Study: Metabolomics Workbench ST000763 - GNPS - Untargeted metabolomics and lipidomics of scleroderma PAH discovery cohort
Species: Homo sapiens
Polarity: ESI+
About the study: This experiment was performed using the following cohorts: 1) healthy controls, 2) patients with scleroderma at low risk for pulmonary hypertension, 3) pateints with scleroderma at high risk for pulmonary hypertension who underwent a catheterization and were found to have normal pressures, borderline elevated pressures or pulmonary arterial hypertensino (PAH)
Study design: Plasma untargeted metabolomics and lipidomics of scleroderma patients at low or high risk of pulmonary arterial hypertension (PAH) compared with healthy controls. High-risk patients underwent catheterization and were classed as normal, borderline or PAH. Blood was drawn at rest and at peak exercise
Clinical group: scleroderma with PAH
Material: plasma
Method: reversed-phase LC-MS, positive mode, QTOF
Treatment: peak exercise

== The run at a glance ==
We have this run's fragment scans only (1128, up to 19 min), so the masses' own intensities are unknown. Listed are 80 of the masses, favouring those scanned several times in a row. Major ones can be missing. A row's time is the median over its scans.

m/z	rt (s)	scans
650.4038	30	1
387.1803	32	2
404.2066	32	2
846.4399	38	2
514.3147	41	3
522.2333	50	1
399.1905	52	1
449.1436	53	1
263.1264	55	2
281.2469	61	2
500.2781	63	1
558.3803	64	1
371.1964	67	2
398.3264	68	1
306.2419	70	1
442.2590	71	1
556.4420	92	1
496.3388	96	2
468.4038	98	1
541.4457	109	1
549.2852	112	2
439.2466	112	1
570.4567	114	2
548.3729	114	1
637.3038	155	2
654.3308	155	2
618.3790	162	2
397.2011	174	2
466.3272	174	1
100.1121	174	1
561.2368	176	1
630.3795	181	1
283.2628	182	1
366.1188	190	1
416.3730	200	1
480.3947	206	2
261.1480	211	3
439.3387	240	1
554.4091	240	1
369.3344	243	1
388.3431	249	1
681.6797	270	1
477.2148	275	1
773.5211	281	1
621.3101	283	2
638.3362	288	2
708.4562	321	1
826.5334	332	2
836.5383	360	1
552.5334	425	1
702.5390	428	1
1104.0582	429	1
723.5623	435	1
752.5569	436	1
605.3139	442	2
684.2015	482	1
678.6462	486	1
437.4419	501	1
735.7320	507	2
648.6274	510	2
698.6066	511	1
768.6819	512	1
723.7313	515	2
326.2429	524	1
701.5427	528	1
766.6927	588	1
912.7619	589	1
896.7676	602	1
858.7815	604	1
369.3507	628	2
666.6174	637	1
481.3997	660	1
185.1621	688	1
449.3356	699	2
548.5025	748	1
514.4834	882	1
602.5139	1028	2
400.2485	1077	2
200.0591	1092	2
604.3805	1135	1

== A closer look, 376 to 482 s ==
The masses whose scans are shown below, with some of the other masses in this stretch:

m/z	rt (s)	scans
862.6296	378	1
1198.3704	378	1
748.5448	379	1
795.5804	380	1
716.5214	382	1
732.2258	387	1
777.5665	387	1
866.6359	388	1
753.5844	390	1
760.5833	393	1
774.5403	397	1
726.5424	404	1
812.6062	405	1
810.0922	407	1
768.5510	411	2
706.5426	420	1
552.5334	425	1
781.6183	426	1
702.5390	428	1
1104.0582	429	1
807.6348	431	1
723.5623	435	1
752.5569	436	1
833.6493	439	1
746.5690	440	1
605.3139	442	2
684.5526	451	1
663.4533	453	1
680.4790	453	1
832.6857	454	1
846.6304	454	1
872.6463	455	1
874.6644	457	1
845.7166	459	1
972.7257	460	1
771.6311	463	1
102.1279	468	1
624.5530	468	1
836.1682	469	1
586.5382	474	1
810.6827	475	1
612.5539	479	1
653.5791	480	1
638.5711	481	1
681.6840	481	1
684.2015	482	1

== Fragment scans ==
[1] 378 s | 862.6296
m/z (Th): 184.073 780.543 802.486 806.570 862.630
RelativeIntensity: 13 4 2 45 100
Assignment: Tentative composition C50H89NO8P+.
Assigned peaks: 184.073 C5H15NO4P+ | 806.570 C46H81NO8P+ (C4H8 lost) | 862.630 C50H89NO8P+ (precursor)

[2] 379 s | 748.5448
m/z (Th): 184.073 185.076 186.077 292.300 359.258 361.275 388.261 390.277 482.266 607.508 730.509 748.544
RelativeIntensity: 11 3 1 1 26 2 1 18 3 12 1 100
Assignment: Tentative composition C40H79NO9P+.
Assigned peaks: 184.073 C5H15NO4P+ | 359.258 C23H35O3+ | 361.275 C23H37O3+ | 748.544 C40H79NO9P+ (precursor)

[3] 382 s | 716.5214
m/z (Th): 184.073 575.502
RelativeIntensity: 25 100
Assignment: Composition C39H75NO8P+; not identified further. Class: Glycerophospholipids.
Assigned peaks: 184.073 C5H15NO4P+ | 575.502 C37H67O4+ (C2H8NO4P lost)

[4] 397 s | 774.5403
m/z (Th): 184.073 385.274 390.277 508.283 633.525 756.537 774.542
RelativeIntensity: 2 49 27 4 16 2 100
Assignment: C45H77NO7P+; most likely C45H76NO7P as [M+H]+. No structure assigned. Class: Glycerophospholipids.
Assigned peaks: 385.274 C25H37O3+ | 508.283 C27H43NO6P+ | 633.525 C43H69O3+ (C2H8NO4P lost) | 756.537 C45H75NO6P+ (H2O lost) | 774.542 C45H77NO7P+ (precursor)

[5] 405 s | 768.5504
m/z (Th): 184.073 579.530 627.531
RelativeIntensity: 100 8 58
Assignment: Tentative composition C43H79NO8P+. Class: Glycerophospholipids.
Assigned peaks: 184.073 C5H15NO4P+ | 627.531 C41H71O4+ (C2H8NO4P lost)

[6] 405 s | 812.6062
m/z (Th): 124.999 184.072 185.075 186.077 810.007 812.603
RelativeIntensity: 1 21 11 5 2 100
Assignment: Probably PC 38:4, C46H84NO8P, as [M+H]+. What was isolated is the M+2 isotope of that ion.

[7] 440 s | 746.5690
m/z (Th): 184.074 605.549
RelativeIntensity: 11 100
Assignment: Composition C41H81NO8P+; not identified further. Class: Glycerophospholipids.
Assigned peaks: 184.074 C5H15NO4P+ | 605.549 C39H73O4+ (C2H8NO4P lost)

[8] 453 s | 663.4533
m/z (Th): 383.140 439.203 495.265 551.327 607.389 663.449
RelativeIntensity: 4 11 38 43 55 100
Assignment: C42H63O4P, seen as [M+H]+. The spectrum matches Tris(2,4-di-tert-butylphenyl)phosphate, CC(C)(C)c1ccc(OP(=O)(Oc2ccc(C(C)(C)C)cc2C(C)(C)C)Oc2ccc(C(C)(C)C)cc2C(C)(C)C)c(C(C)(C)C)c1 (MSI level 2). Class: Organic acids and derivatives / Organic phosphoric acids and derivatives.
Assigned peaks: 383.140 C22H24O4P+ | 439.203 C26H32O4P+ | 495.265 C30H40O4P+ (C12H24 lost) | 551.327 C34H48O4P+ (C8H16 lost) | 607.389 C38H56O4P+ (C4H8 lost) | 663.449 C42H64O4P+ (precursor)

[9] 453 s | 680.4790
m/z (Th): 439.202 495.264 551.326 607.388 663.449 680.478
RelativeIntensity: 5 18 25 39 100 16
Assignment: Elutes with scan 8, and the two masses fit one molecule, C42H63O4P, as [M+H]+ there and [M+NH4]+ here. [M+NH4]+ of C42H63O4P, probably Tris(2,4-di-tert-butylphenyl)phosphate, CC(C)(C)c1ccc(OP(=O)(Oc2ccc(C(C)(C)C)cc2C(C)(C)C)Oc2ccc(C(C)(C)C)cc2C(C)(C)C)c(C(C)(C)C)c1. Class: Organic phosphoric acids and derivatives.
Assigned peaks: 439.202 C26H32O4P+ | 495.264 C30H40O4P+ (C12H27N lost) | 551.326 C34H48O4P+ (C8H19N lost) | 607.388 C38H56O4P+ (C4H11N lost) | 663.449 C42H64O4P+ (NH3 lost) | 680.478 C42H67NO4P+ (precursor)
Chance of each structure for C42H63O4P [M+NH4]+: Tris(2,4-di-tert-butylphenyl)phosphate, CC(C)(C)c1ccc(OP(=O)(Oc2ccc(C(C)(C)C)cc2C(C)(C)C)Oc2ccc(C(C)(C)C)cc2C(C)(C)C)c(C(C)(C)C)c1 (0.73) | tris(3,5-ditert-butylphenyl) phosphate, CC(C)(C)c1cc(OP(=O)(Oc2cc(C(C)(C)C)cc(C(C)(C)C)c2)Oc2cc(C(C)(C)C)cc(C(C)(C)C)c2)cc(C(C)(C)C)c1 (0.04) | not listed (0.23)

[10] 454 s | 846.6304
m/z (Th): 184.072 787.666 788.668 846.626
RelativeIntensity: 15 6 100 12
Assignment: Tentative composition C48H90NNaO7P+. A better scan would help confirm this. Much of the strong signal is not assigned to this ion.

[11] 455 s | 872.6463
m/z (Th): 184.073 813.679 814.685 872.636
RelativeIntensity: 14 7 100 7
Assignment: Tentative composition C50H92NNaO7P+. Much of the strong signal is not assigned to this ion.

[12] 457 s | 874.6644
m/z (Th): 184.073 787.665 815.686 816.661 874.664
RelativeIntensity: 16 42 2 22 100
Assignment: Tentative composition C52H93NO7P+.

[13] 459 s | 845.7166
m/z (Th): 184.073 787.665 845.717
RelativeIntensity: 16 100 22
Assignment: Tentative composition C48H97N2O9+. Another ion of the same compound would help confirm this.
Assigned peaks: 787.665 C46H91O9+ (C2H6N2 lost) | 845.717 C48H97N2O9+ (precursor)

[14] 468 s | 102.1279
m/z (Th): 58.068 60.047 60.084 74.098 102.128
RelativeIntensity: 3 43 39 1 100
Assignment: Tentative composition C6H16N+.

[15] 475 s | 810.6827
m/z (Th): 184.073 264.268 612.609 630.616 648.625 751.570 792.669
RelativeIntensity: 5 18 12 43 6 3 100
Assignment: A weak lead: HexCer 42:2;O2, C48H91NO8, [M+H]+.
Assigned peaks: 264.268 C18H34N+ | 612.609 C42H78NO+ (C6H14O7 lost) | 630.616 C42H80NO2+ (C6H12O6 lost) | 648.625 C42H82NO3+ (C6H10O5 lost) | 792.669 C48H90NO7+ (H2O lost)

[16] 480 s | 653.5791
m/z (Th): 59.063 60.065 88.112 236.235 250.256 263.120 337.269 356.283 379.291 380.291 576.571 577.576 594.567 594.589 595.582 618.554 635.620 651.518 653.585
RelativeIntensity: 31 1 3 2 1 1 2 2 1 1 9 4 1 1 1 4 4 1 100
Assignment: Tentative composition C39H77N2O5+. A better scan would help confirm this.

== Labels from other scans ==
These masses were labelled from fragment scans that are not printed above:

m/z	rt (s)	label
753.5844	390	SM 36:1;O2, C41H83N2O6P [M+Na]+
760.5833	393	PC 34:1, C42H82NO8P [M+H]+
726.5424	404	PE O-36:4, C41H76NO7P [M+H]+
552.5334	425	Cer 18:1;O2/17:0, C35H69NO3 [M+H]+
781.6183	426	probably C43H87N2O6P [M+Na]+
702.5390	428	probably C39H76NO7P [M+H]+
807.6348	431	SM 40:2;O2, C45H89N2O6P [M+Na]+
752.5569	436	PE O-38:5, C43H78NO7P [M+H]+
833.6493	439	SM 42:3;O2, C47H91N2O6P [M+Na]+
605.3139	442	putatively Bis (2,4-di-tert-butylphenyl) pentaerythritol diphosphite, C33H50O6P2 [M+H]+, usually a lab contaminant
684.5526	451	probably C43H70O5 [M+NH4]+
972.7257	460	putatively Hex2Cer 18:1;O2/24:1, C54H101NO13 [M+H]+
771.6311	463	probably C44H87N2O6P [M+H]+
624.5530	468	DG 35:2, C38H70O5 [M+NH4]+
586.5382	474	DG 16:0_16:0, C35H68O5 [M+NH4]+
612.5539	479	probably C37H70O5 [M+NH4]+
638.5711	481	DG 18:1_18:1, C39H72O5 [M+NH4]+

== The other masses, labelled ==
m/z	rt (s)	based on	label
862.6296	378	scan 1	tentatively C50H89NO8P+
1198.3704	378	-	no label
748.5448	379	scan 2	tentatively C40H79NO9P+
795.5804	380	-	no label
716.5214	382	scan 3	C39H75NO8P+
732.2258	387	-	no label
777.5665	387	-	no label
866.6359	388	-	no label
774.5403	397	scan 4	probably C45H76NO7P [M+H]+
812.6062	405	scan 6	perhaps an isotope peak of C46H85NO8P+
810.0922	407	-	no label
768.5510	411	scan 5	tentatively C43H79NO8P+
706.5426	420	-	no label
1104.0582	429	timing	probably [2M+H]+ of the molecule that gives 552.5334 (Cer 18:1;O2/17:0)
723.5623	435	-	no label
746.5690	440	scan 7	C41H81NO8P+
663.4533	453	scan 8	putatively Tris(2,4-di-tert-butylphenyl)phosphate, C42H63O4P [M+H]+, usually a lab contaminant
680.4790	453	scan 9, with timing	probably [M+NH4]+ of the molecule that gives 663.4533 (putatively Tris(2,4-di-tert-butylphenyl)phosphate), usually a lab contaminant
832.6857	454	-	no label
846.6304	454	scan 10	tentatively C48H90NNaO7P+ (the spectrum may be mixed)
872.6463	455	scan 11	tentatively C50H92NNaO7P+ (the spectrum may be mixed)
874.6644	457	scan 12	tentatively C52H93NO7P+
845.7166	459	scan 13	tentatively C48H97N2O9+
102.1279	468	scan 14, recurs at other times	tentatively C6H16N+ (perhaps background, or a peak's tail)
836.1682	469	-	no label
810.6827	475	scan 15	tentatively HexCer 42:2;O2, C48H91NO8 [M+H]+
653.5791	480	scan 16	tentatively C39H77N2O5+
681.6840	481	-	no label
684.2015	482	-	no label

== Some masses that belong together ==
- At 425 s, 2 masses probably come from one molecule, Cer 18:1;O2/17:0 (C35H69NO3): 552.5334 [M+H]+ and 1104.0582 [2M+H]+.
- At 453 s, 2 masses probably come from one molecule, putatively Tris(2,4-di-tert-butylphenyl)phosphate (C42H63O4P), usually a lab contaminant: 663.4533 [M+H]+ and 680.4790 [M+NH4]+.